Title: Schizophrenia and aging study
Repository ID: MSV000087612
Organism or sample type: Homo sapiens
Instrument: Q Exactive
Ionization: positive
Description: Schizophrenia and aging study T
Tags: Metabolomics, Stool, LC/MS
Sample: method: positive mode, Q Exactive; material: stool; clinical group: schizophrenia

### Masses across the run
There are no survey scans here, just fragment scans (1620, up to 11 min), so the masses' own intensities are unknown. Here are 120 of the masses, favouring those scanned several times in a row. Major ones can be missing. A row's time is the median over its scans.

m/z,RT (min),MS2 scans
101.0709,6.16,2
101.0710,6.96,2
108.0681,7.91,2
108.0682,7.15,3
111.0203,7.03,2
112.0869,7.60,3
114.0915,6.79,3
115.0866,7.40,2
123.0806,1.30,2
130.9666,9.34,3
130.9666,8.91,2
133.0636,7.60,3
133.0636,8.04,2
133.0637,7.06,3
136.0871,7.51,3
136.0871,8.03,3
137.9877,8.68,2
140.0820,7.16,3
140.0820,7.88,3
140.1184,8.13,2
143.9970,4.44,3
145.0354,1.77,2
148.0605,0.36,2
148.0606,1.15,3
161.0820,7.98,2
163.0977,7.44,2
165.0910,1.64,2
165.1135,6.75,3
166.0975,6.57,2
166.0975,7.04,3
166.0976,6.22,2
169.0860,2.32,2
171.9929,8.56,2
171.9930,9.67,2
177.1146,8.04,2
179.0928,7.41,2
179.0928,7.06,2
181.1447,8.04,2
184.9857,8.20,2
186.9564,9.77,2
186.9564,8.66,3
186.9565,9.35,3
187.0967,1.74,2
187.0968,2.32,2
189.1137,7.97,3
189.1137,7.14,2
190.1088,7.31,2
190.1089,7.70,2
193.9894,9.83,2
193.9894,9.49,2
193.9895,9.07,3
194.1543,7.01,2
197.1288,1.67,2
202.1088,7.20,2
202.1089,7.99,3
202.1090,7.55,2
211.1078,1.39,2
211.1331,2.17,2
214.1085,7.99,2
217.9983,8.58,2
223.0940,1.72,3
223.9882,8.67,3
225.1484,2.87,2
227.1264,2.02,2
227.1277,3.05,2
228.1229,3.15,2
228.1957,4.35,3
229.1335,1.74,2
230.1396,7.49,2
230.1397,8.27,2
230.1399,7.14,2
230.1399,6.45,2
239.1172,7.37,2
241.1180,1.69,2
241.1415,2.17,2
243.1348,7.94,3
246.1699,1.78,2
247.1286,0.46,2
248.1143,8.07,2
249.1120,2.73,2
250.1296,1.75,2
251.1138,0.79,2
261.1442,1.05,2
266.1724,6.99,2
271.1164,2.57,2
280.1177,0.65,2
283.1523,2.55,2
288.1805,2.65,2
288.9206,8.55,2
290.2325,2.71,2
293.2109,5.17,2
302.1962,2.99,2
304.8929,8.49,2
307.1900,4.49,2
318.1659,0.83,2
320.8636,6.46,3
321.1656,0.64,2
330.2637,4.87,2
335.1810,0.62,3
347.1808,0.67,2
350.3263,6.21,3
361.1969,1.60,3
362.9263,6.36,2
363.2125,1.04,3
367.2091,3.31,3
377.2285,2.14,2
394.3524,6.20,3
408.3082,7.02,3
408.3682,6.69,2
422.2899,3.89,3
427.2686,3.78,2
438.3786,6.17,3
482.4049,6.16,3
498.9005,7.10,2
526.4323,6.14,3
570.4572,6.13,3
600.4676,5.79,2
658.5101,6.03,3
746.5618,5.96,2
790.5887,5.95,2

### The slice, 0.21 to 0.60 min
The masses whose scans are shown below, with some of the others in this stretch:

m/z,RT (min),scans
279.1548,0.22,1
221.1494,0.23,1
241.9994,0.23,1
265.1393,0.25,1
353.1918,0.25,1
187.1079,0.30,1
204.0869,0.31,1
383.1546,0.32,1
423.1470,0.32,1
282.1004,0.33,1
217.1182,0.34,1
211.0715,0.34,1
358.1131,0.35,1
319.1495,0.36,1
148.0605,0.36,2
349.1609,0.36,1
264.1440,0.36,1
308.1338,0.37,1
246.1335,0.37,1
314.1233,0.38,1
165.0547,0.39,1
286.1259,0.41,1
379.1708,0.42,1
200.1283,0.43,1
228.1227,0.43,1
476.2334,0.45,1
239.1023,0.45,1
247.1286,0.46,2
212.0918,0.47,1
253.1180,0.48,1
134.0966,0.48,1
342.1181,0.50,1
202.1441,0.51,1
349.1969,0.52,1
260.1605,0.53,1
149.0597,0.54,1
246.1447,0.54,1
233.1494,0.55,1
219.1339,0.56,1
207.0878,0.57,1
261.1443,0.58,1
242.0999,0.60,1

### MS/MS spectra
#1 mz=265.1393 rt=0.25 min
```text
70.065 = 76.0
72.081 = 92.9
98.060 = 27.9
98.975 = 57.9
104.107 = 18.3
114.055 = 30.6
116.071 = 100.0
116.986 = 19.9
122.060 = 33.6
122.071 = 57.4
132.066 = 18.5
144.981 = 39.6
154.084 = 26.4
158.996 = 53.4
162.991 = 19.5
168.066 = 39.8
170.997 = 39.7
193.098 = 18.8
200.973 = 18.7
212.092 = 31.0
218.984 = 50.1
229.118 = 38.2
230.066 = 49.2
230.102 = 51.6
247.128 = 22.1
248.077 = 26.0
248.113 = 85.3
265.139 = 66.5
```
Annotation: Likely formula C10H20N2O6 ([M+H]+, ion C10H21N2O6+). Estimated probability 0.71.
Annotated peaks:
- m/z 265.139 C10H21N2O6+ precursor
- m/z 248.113 C10H18NO6+ (loss of NH3)
- m/z 247.128 C10H19N2O5+ (loss of H2O)
- m/z 230.102 C10H16NO5+ (loss of H2O + NH3)
- m/z 229.118 C10H17N2O4+ (loss of 2 H2O)
- m/z 212.092 C10H14NO4+ (loss of 2 H2O + NH3)
- m/z 193.098 C10H13N2O2+
- m/z 168.066 C8H10NO3+
- m/z 132.066 C5H10NO3+
- m/z 122.060 C7H8NO+
- m/z 116.071 C5H10NO2+
- m/z 114.055 C5H8NO2+
- m/z 104.107 C5H14NO+
- m/z 98.060 C5H8NO+
- m/z 72.081 C4H10N+
- m/z 70.065 C4H8N+

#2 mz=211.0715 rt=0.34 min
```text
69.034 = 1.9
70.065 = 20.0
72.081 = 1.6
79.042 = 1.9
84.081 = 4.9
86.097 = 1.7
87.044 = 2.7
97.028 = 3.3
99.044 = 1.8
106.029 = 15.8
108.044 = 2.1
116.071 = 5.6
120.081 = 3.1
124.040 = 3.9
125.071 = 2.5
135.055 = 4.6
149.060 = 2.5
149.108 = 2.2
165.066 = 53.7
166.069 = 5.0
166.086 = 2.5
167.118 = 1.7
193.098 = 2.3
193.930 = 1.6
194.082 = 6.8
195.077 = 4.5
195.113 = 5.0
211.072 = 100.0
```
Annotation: Likely formula C9H10N2O4 ([M+H]+, ion C9H11N2O4+). A better scan would help confirm this. Estimated probability 0.88.
Annotated peaks:
- m/z 211.072 C9H11N2O4+ precursor
- m/z 165.066 C8H9N2O2+ (loss of CH2O2)
- m/z 135.055 C7H7N2O+ (loss of C2H4O3)
- m/z 125.071 C6H9N2O+ (loss of C3H2O3)
- m/z 124.040 C6H6NO2+ (loss of C3H5NO2)
- m/z 120.081 C8H10N+ (loss of CHNO4)
- m/z 106.029 C6H4NO+
- m/z 97.028 C5H5O2+
- m/z 87.044 C4H7O2+
- m/z 70.065 C4H8N+
Ranked candidates for C9H10N2O4 [M+H]+:
- 2-hydroxy-3-(pyridine-3-carbonylamino)propanoic acid, O=C(NCC(O)C(=O)O)c1cccnc1: 0.08
- 3-hydroxy-2-(pyridin-3-ylformamido)propanoic acid, O=C(NC(CO)C(=O)O)c1cccnc1: 0.05
- something else: 0.87

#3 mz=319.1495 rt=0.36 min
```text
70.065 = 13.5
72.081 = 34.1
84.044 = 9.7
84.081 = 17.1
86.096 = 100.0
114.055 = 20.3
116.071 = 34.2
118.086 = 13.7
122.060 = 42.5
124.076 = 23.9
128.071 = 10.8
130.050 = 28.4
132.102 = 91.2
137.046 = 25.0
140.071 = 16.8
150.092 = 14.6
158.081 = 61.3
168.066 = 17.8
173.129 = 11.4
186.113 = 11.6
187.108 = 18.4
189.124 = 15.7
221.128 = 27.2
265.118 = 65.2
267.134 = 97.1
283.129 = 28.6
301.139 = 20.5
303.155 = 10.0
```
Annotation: Best ion formula, uncertain: C13H23N2O7+. Estimated probability 0.77. Class: Carboxylic acids and derivatives.
Annotated peaks:
- m/z 301.139 C13H21N2O6+ (loss of H2O)
- m/z 283.129 C13H19N2O5+ (loss of 2 H2O)
- m/z 265.118 C13H17N2O4+ (loss of 3 H2O)
- m/z 221.128 C12H17N2O2+
- m/z 189.124 C8H17N2O3+
- m/z 187.108 C8H15N2O3+
- m/z 186.113 C9H16NO3+
- m/z 173.129 C8H17N2O2+
- m/z 168.066 C8H10NO3+
- m/z 158.081 C7H12NO3+
- m/z 150.092 C9H12NO+
- m/z 140.071 C7H10NO2+
- m/z 132.102 C6H14NO2+
- m/z 130.050 C5H8NO3+
- m/z 128.071 C6H10NO2+
- m/z 124.076 C7H10NO+
- m/z 122.060 C7H8NO+
- m/z 118.086 C5H12NO2+
- m/z 116.071 C5H10NO2+
- m/z 114.055 C5H8NO2+
- m/z 86.096 C5H12N+
- m/z 84.081 C5H10N+
- m/z 84.044 C4H6NO+
- m/z 72.081 C4H10N+
- m/z 70.065 C4H8N+

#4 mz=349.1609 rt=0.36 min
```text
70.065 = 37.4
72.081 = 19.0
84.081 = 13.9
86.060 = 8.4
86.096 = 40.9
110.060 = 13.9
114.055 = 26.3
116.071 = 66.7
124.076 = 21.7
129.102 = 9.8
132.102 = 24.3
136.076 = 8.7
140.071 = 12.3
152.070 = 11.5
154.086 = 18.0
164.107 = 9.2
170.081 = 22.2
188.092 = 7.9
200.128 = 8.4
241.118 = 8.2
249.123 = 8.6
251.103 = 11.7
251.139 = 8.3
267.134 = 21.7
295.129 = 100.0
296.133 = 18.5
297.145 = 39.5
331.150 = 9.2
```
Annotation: Likely formula C14H24N2O8 ([M+H]+, ion C14H25N2O8+). Estimated probability 0.74.
Annotated peaks:
- m/z 331.150 C14H23N2O7+ (loss of H2O)
- m/z 295.129 C14H19N2O5+ (loss of 3 H2O)
- m/z 267.134 C13H19N2O4+
- m/z 251.139 C13H19N2O3+
- m/z 251.103 C12H15N2O4+
- m/z 249.123 C13H17N2O3+
- m/z 241.118 C11H17N2O4+
- m/z 200.128 C10H18NO3+
- m/z 188.092 C8H14NO4+
- m/z 170.081 C8H12NO3+
- m/z 164.107 C10H14NO+
- m/z 154.086 C8H12NO2+
- m/z 152.070 C8H10NO2+
- m/z 140.071 C7H10NO2+
- m/z 136.076 C8H10NO+
- m/z 132.102 C6H14NO2+
- m/z 129.102 C6H13N2O+
- m/z 124.076 C7H10NO+
- m/z 116.071 C5H10NO2+
- m/z 114.055 C5H8NO2+
- m/z 110.060 C6H8NO+
- m/z 86.096 C5H12N+
- m/z 86.060 C4H8NO+
- m/z 84.081 C5H10N+
- m/z 72.081 C4H10N+
- m/z 70.065 C4H8N+
Ranked candidates for C14H24N2O8 [M+H]+:
- CC(NCC(=O)C(O)C(O)C(O)CO)C(=O)N1CCCC1C(=O)O (in silico): 0.12
- something else: 0.88

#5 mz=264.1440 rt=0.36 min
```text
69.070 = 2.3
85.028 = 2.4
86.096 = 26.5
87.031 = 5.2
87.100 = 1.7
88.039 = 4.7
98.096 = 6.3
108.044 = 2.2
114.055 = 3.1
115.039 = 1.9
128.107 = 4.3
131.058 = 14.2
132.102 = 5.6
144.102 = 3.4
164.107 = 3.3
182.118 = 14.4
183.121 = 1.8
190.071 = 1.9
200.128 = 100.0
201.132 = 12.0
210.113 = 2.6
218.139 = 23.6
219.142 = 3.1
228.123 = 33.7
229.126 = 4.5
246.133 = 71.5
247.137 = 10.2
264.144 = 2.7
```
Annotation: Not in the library, but it fragments like a known compound (CC(C)(C)C(N)C(=O)OCC(=O)C(O)C(O)C(O)CO) offset by -30.0106 = -CH2O. That gives C11H21NO6 ([M+H]+). The link is tentative.
Annotated peaks:
- m/z 264.144 C11H22NO6+ precursor
- m/z 246.133 C11H20NO5+ (loss of H2O)
- m/z 228.123 C11H18NO4+ (loss of 2 H2O)
- m/z 218.139 C10H20NO4+ (loss of CH2O2)
- m/z 210.113 C11H16NO3+ (loss of 3 H2O)
- m/z 200.128 C10H18NO3+ (loss of CH2O2 + H2O)
- m/z 182.118 C10H16NO2+
- m/z 164.107 C10H14NO+
- m/z 144.102 C7H14NO2+
- m/z 132.102 C6H14NO2+
- m/z 128.107 C7H14NO+
- m/z 98.096 C6H12N+
- m/z 86.096 C5H12N+
- m/z 85.028 C4H5O2+
- m/z 69.070 C5H9+

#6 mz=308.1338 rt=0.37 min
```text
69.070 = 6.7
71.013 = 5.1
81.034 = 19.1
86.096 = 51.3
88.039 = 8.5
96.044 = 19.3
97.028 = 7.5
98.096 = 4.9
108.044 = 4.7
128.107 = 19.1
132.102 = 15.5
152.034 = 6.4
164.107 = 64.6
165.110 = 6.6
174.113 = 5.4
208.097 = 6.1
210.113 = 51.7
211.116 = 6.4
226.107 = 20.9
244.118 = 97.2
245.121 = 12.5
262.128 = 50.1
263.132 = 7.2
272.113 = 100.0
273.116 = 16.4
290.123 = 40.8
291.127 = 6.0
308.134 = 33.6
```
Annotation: Likely formula C12H21NO8 ([M+H]+, ion C12H22NO8+). Estimated probability 0.98. Class: Carboxylic acids and derivatives.
Annotated peaks:
- m/z 308.134 C12H22NO8+ precursor
- m/z 290.123 C12H20NO7+ (loss of H2O)
- m/z 272.113 C12H18NO6+ (loss of 2 H2O)
- m/z 262.128 C11H20NO6+ (loss of CH2O2)
- m/z 244.118 C11H18NO5+ (loss of CH2O2 + H2O)
- m/z 226.107 C11H16NO4+
- m/z 210.113 C11H16NO3+
- m/z 208.097 C11H14NO3+
- m/z 174.113 C8H16NO3+
- m/z 164.107 C10H14NO+
- m/z 152.034 C7H6NO3+
- m/z 132.102 C6H14NO2+
- m/z 128.107 C7H14NO+
- m/z 108.044 C6H6NO+
- m/z 98.096 C6H12N+
- m/z 97.028 C5H5O2+
- m/z 96.044 C5H6NO+
- m/z 88.039 C3H6NO2+
- m/z 86.096 C5H12N+
- m/z 81.034 C5H5O+
- m/z 71.013 C3H3O2+
- m/z 69.070 C5H9+
Ranked candidates for C12H21NO8 [M+H]+:
- CC(C)CC(NC(=O)C1OC(O)C(O)C(O)C1O)C(=O)O (in silico): 0.14
- CCC(C)C(NC(=O)C1OC(O)C(O)C(O)C1O)C(=O)O (in silico): 0.03
- something else: 0.83

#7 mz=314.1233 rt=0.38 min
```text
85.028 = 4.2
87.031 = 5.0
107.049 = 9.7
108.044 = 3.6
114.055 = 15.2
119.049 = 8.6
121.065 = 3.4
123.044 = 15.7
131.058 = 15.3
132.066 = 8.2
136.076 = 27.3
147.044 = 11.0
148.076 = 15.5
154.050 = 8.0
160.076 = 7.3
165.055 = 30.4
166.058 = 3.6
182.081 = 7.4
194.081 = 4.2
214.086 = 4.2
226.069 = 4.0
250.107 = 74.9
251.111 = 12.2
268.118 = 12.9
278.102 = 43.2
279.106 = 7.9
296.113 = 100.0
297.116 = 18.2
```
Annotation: Likely formula C14H19NO7 ([M+H]+, ion C14H20NO7+). Estimated probability 1.00. Class: Carboxylic acids and derivatives.
Annotated peaks:
- m/z 296.113 C14H18NO6+ (loss of H2O)
- m/z 278.102 C14H16NO5+ (loss of 2 H2O)
- m/z 268.118 C13H18NO5+ (loss of CH2O2)
- m/z 250.107 C13H16NO4+ (loss of CH2O2 + H2O)
- m/z 214.086 C13H12NO2+
- m/z 194.081 C10H12NO3+
- m/z 182.081 C9H12NO3+
- m/z 165.055 C9H9O3+
- m/z 160.076 C10H10NO+
- m/z 154.050 C7H8NO3+
- m/z 148.076 C9H10NO+
- m/z 147.044 C9H7O2+
- m/z 136.076 C8H10NO+
- m/z 132.066 C5H10NO3+
- m/z 123.044 C7H7O2+
- m/z 119.049 C8H7O+
- m/z 114.055 C5H8NO2+
- m/z 107.049 C7H7O+
- m/z 85.028 C4H5O2+
Ranked candidates for C14H19NO7 [M+H]+:
- O=C(O)C(Cc1ccc(O)cc1)NCC1(O)OCC(O)C1O (in silico): 0.13
- O=C(O)C(Cc1ccc(O)cc1)NCC(=O)C(O)C(O)CO (in silico): 0.06
- something else: 0.81

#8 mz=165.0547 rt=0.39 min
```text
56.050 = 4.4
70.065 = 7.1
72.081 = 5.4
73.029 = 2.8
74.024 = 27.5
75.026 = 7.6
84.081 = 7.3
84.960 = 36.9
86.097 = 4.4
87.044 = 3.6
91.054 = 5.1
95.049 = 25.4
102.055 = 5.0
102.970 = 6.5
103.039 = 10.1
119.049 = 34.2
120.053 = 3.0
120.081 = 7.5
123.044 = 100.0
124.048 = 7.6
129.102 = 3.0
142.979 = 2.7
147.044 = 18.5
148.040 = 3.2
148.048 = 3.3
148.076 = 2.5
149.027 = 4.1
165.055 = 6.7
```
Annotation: Composition C9H9O3+; not identified further. Possibly formed in the source. Estimated probability 1.00.
Annotated peaks:
- m/z 165.055 C9H9O3+ precursor
- m/z 147.044 C9H7O2+ (loss of H2O)
- m/z 123.044 C7H7O2+ (loss of C2H2O)
- m/z 119.049 C8H7O+ (loss of CH2O2)
- m/z 95.049 C6H7O+ (loss of C3H2O2)
- m/z 91.054 C7H7+ (loss of C2H2O3)

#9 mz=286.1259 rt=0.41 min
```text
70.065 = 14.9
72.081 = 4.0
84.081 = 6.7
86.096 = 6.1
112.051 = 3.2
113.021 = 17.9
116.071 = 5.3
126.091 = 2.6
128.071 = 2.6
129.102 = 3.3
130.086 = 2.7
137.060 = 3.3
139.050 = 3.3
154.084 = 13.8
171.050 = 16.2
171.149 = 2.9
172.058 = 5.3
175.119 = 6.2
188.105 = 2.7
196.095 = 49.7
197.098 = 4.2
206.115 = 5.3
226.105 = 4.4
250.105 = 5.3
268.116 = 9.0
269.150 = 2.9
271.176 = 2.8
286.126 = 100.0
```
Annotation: Elutes with scan 5, and the two masses fit one molecule, C11H21NO6, as [M+H]+ there and [M+Na]+ here. That would make the ion C11H21NNaO6+.
Annotated peaks:
- m/z 286.126 C11H21NNaO6+ precursor
- m/z 268.116 C11H19NNaO5+ (loss of H2O)
- m/z 226.105 C9H17NNaO4+ (loss of C2H4O2)
- m/z 206.115 C10H17NNaO2+ (loss of CH4O4)
- m/z 196.095 C8H15NNaO3+ (loss of C3H6O3)
- m/z 172.058 C5H11NNaO4+
- m/z 154.084 C6H13NNaO2+
- m/z 137.060 C8H9O2+
- m/z 130.086 C6H12NO2+
- m/z 128.071 C6H10NO2+
- m/z 126.091 C7H12NO+
- m/z 116.071 C5H10NO2+
- m/z 113.021 C3H6NaO3+
- m/z 86.096 C5H12N+
- m/z 84.081 C5H10N+
- m/z 72.081 C4H10N+
- m/z 70.065 C4H8N+

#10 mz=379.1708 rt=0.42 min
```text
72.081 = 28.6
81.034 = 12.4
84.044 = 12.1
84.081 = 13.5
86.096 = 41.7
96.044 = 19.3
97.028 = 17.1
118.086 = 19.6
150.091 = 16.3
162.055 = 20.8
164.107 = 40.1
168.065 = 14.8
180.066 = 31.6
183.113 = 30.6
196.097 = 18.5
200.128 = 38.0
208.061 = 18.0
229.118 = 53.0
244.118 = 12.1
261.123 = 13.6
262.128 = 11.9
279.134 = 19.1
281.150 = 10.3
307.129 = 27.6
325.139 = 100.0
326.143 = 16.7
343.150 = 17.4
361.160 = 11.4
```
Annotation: Likely formula C15H26N2O9 ([M+H]+, ion C15H27N2O9+). Estimated probability 0.92. Class: Carboxylic acids and derivatives.
Annotated peaks:
- m/z 361.160 C15H25N2O8+ (loss of H2O)
- m/z 343.150 C15H23N2O7+ (loss of 2 H2O)
- m/z 325.139 C15H21N2O6+ (loss of 3 H2O)
- m/z 307.129 C15H19N2O5+
- m/z 281.150 C14H21N2O4+
- m/z 279.134 C14H19N2O4+
- m/z 262.128 C11H20NO6+
- m/z 261.123 C14H17N2O3+
- m/z 244.118 C11H18NO5+
- m/z 229.118 C10H17N2O4+
- m/z 208.061 C10H10NO4+
- m/z 200.128 C10H18NO3+
- m/z 196.097 C10H14NO3+
- m/z 183.113 C9H15N2O2+
- m/z 180.066 C9H10NO3+
- m/z 168.065 C8H10NO3+
- m/z 164.107 C10H14NO+
- m/z 162.055 C9H8NO2+
- m/z 150.091 C9H12NO+
- m/z 118.086 C5H12NO2+
- m/z 97.028 C5H5O2+
- m/z 96.044 C5H6NO+
- m/z 86.096 C5H12N+
- m/z 84.081 C5H10N+
- m/z 84.044 C4H6NO+
- m/z 81.034 C5H5O+
- m/z 72.081 C4H10N+

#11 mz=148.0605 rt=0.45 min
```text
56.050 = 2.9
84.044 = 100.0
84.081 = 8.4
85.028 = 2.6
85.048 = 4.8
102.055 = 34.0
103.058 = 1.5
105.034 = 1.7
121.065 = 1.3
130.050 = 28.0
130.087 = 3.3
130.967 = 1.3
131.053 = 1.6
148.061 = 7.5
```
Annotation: glutamic acid, C5H9NO4, [M+H]+, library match (level 2). SMILES NC(CCC(=O)O)C(=O)O. (Carboxylic acids and derivatives).
Annotated peaks:
- m/z 148.061 C5H10NO4+ precursor
- m/z 130.050 C5H8NO3+ (loss of H2O)
- m/z 102.055 C4H8NO2+ (loss of CH2O2)
- m/z 85.028 C4H5O2+ (loss of CH5NO2)
- m/z 84.044 C4H6NO+ (loss of CH2O2 + H2O)
- m/z 56.050 C3H6N+ (loss of C2H4O4)

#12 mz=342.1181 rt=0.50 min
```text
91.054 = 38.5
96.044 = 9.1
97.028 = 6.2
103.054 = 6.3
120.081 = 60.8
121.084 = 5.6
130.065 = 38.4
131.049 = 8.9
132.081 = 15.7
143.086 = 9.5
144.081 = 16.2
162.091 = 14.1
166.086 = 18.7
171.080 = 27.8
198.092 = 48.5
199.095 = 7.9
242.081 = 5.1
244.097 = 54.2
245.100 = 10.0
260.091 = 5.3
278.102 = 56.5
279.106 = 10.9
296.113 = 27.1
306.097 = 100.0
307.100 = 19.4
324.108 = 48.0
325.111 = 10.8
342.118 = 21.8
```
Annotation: Likely formula C15H19NO8 ([M+H]+, ion C15H20NO8+). Estimated probability 0.99. Class: Carboxylic acids and derivatives.
Annotated peaks:
- m/z 342.118 C15H20NO8+ precursor
- m/z 324.108 C15H18NO7+ (loss of H2O)
- m/z 306.097 C15H16NO6+ (loss of 2 H2O)
- m/z 296.113 C14H18NO6+ (loss of CH2O2)
- m/z 278.102 C14H16NO5+ (loss of CH2O2 + H2O)
- m/z 260.091 C14H14NO4+
- m/z 244.097 C14H14NO3+
- m/z 242.081 C14H12NO3+
- m/z 198.092 C13H12NO+
- m/z 171.080 C12H11O+
- m/z 166.086 C9H12NO2+
- m/z 162.091 C10H12NO+
- m/z 144.081 C10H10N+
- m/z 143.086 C11H11+
- m/z 132.081 C9H10N+
- m/z 131.049 C9H7O+
- m/z 130.065 C9H8N+
- m/z 120.081 C8H10N+
- m/z 103.054 C8H7+
- m/z 97.028 C5H5O2+
- m/z 96.044 C5H6NO+
- m/z 91.054 C7H7+
Ranked candidates for C15H19NO8 [M+H]+:
- O=C(O)C(Cc1ccccc1)NCC(=O)C(O)C(O)C(O)C(=O)O: 0.13
- O=C(O)C(Cc1ccccc1)NC(=O)C1OC(O)C(O)C(O)C1O (in silico): 0.11
- something else: 0.76

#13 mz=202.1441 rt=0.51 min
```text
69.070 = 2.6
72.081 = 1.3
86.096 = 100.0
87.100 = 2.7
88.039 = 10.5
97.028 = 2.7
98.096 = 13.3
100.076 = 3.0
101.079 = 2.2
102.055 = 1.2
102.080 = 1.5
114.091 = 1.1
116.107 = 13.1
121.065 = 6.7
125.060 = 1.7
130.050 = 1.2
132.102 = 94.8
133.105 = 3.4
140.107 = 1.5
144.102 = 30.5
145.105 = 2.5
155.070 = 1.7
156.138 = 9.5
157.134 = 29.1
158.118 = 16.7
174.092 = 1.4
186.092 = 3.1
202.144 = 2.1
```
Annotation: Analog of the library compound (CCC(=O)NC(CC(C)C)C(=O)O); mass difference +14.0157, +CH2. Ion C10H20NO3+, neutral C10H19NO3. The scaffold is a hypothesis.
Annotated peaks:
- m/z 202.144 C10H20NO3+ precursor
- m/z 158.118 C8H16NO2+ (loss of C2H4O)
- m/z 156.138 C9H18NO+ (loss of CH2O2)
- m/z 144.102 C7H14NO2+ (loss of C3H6O)
- m/z 140.107 C8H14NO+ (loss of C2H6O2)
- m/z 132.102 C6H14NO2+ (loss of C4H6O)
- m/z 130.050 C5H8NO3+ (loss of C5H12)
- m/z 125.060 C7H9O2+
- m/z 116.107 C6H14NO+ (loss of C4H6O2)
- m/z 102.055 C4H8NO2+
- m/z 100.076 C5H10NO+
- m/z 98.096 C6H12N+
- m/z 88.039 C3H6NO2+
- m/z 86.096 C5H12N+

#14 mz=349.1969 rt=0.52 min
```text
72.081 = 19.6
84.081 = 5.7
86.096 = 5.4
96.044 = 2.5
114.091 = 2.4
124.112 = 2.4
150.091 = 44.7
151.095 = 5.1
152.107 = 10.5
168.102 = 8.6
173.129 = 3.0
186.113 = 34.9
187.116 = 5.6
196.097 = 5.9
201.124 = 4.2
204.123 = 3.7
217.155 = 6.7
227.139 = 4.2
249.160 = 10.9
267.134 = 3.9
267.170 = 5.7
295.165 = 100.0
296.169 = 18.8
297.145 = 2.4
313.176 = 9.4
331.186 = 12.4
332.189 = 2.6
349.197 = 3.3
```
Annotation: Likely formula C15H28N2O7 ([M+H]+, ion C15H29N2O7+). Estimated probability 0.93. Class: Carboxylic acids and derivatives.
Annotated peaks:
- m/z 349.197 C15H29N2O7+ precursor
- m/z 331.186 C15H27N2O6+ (loss of H2O)
- m/z 313.176 C15H25N2O5+ (loss of 2 H2O)
- m/z 295.165 C15H23N2O4+ (loss of 3 H2O)
- m/z 267.170 C14H23N2O3+
- m/z 249.160 C14H21N2O2+
- m/z 227.139 C11H19N2O3+
- m/z 217.155 C10H21N2O3+
- m/z 201.124 C9H17N2O3+
- m/z 186.113 C9H16NO3+
- m/z 168.102 C9H14NO2+
- m/z 152.107 C9H14NO+
- m/z 150.091 C9H12NO+
- m/z 86.096 C5H12N+
- m/z 84.081 C5H10N+
- m/z 72.081 C4H10N+

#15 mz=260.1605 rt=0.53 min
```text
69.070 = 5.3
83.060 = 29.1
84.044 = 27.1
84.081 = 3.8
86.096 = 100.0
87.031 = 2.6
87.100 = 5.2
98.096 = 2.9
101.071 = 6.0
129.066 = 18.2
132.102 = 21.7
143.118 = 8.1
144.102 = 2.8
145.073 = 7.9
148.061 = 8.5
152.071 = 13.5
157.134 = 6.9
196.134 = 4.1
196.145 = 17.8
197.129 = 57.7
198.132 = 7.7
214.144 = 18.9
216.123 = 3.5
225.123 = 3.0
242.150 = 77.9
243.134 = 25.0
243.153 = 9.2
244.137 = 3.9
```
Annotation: Likely formula C11H21N3O4 ([M+H]+, ion C11H22N3O4+). Estimated probability 0.98. Class: Carboxylic acids and derivatives.
Annotated peaks:
- m/z 243.134 C11H19N2O4+ (loss of NH3)
- m/z 242.150 C11H20N3O3+ (loss of H2O)
- m/z 197.129 C10H17N2O2+ (loss of CH5NO2)
- m/z 196.145 C10H18N3O+ (loss of CH2O2 + H2O)
- m/z 157.134 C8H17N2O+
- m/z 152.071 C8H10NO2+
- m/z 148.061 C5H10NO4+
- m/z 143.118 C7H15N2O+
- m/z 132.102 C6H14NO2+
- m/z 129.066 C5H9N2O2+
- m/z 101.071 C4H9N2O+
- m/z 86.096 C5H12N+
- m/z 84.044 C4H6NO+
- m/z 83.060 C4H7N2+
- m/z 69.070 C5H9+
Ranked candidates for C11H21N3O4 [M+H]+:
- Gln-Ile, CCC(C)C(NC(=O)C(N)CCC(N)=O)C(=O)O: 0.10
- Gln-Leu, CC(C)CC(NC(=O)C(N)CCC(N)=O)C(=O)O: 0.06
- something else: 0.84

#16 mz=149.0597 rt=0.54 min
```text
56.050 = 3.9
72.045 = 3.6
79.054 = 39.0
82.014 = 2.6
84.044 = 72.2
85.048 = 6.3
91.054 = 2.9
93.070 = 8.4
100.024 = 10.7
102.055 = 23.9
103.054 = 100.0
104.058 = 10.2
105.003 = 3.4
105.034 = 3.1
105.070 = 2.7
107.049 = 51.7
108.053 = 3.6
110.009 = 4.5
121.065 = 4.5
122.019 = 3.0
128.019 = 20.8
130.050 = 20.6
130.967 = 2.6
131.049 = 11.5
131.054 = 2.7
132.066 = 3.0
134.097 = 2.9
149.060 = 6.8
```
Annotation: Likely formula C9H8O2 ([M+H]+, ion C9H9O2+). Estimated probability 0.98.
Annotated peaks:
- m/z 149.060 C9H9O2+ precursor
- m/z 131.049 C9H7O+ (loss of H2O)
- m/z 121.065 C8H9O+ (loss of CO)
- m/z 107.049 C7H7O+ (loss of C2H2O)
- m/z 103.054 C8H7+ (loss of CH2O2)
- m/z 93.070 C7H9+ (loss of C2O2)
- m/z 79.054 C6H7+ (loss of C3H2O2)

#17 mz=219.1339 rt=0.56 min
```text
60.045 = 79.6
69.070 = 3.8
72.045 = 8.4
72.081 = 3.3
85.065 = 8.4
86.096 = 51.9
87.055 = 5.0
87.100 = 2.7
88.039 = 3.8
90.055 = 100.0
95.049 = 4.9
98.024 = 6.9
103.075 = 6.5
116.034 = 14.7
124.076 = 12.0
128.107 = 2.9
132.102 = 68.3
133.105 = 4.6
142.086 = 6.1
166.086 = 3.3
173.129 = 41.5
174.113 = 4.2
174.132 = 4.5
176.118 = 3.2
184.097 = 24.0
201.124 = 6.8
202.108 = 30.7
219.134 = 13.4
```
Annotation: Likely formula C9H18N2O4 ([M+H]+, ion C9H19N2O4+). Estimated probability 0.94. Class: Carboxylic acids and derivatives.
Annotated peaks:
- m/z 219.134 C9H19N2O4+ precursor
- m/z 202.108 C9H16NO4+ (loss of NH3)
- m/z 201.124 C9H17N2O3+ (loss of H2O)
- m/z 184.097 C9H14NO3+ (loss of H2O + NH3)
- m/z 174.113 C8H16NO3+ (loss of CH3NO)
- m/z 173.129 C8H17N2O2+ (loss of CH2O2)
- m/z 142.086 C7H12NO2+ (loss of C2H7NO2)
- m/z 132.102 C6H14NO2+ (loss of C3H5NO2)
- m/z 124.076 C7H10NO+
- m/z 116.034 C4H6NO3+
- m/z 103.075 C5H11O2+
- m/z 98.024 C4H4NO2+
- m/z 95.049 C6H7O+
- m/z 90.055 C3H8NO2+
- m/z 87.055 C3H7N2O+
- m/z 86.096 C5H12N+
- m/z 85.065 C5H9O+
- m/z 72.045 C3H6NO+
- m/z 60.045 C2H6NO+
Ranked candidates for C9H18N2O4 [M+H]+:
- Pantothenamide, CC(C)(CO)C(O)C(=O)NCCC(N)=O: 0.47
- CC(C)(CN)C(O)C(=O)NCCC(=O)O: 0.04
- something else: 0.49

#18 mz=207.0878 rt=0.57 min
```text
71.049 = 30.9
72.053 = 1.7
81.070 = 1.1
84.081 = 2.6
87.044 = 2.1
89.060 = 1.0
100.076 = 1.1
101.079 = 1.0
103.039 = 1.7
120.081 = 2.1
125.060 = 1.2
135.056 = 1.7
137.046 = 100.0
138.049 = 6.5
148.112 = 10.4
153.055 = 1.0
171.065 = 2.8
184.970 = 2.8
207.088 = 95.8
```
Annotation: Likely formula C9H10N4O2 ([M+H]+, ion C9H11N4O2+). Estimated probability 0.95. Class: Imidazopyrimidines.
Annotated peaks:
- m/z 207.088 C9H11N4O2+ precursor
- m/z 137.046 C5H5N4O+ (loss of C4H6O)
- m/z 71.049 C4H7O+
Ranked candidates for C9H10N4O2 [M+H]+:
- CC(=O)CCn1cnc2c(=O)[nH]cnc21 (in silico): 0.13
- CC(=O)CCn1cnc2nc[nH]c(=O)c21 (in silico): 0.07
- 9-(oxolan-2-yl)-1H-purin-6-one, O=c1[nH]cnc2c1ncn2C1CCCO1: 0.04
- something else: 0.76

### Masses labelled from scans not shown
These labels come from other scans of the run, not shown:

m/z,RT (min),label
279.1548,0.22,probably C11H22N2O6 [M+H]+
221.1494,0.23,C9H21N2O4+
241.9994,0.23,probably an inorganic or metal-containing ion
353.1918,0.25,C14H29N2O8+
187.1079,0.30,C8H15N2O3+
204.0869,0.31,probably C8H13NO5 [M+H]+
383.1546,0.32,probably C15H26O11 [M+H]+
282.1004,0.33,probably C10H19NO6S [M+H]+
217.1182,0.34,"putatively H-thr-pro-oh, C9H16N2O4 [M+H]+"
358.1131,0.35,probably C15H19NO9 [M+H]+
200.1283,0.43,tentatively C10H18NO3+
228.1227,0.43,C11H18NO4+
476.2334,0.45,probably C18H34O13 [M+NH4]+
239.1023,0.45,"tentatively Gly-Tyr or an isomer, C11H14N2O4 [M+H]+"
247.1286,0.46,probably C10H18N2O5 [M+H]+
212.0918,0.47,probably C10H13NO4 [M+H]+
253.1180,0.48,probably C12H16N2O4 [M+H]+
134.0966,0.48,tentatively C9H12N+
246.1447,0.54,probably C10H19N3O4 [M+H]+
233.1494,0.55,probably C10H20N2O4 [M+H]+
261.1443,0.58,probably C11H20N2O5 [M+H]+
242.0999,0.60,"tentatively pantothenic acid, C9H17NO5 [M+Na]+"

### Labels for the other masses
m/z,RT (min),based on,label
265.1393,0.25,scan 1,probably C10H20N2O6 [M+H]+
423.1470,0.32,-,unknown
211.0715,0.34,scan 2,probably C9H10N2O4 [M+H]+
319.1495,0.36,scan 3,tentatively C13H23N2O7+
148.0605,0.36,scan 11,"putatively glutamic acid, C5H9NO4 [M+H]+"
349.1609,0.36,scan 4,probably C14H24N2O8 [M+H]+
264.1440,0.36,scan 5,probably C11H21NO6 [M+H]+
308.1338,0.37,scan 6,probably C12H21NO8 [M+H]+
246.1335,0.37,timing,probably [M+H-H2O]+ of the molecule that gives 264.1440 (C11H21NO6)
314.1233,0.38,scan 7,probably C14H19NO7 [M+H]+
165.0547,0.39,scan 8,C9H9O3+
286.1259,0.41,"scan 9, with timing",probably [M+Na]+ of the molecule that gives 264.1440 (C11H21NO6)
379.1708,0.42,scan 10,probably C15H26N2O9 [M+H]+
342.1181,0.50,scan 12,probably C15H19NO8 [M+H]+
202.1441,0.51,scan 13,C10H20NO3+
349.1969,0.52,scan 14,probably C15H28N2O7 [M+H]+
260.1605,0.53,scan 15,probably C11H21N3O4 [M+H]+
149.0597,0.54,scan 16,probably C9H8O2 [M+H]+
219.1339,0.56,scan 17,probably C9H18N2O4 [M+H]+
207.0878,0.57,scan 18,probably C9H10N4O2 [M+H]+

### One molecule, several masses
- At 0.36 min, 3 masses probably come from one molecule, C11H21NO6: 264.1440 [M+H]+, 286.1259 [M+Na]+ and 246.1335 [M+H-H2O]+.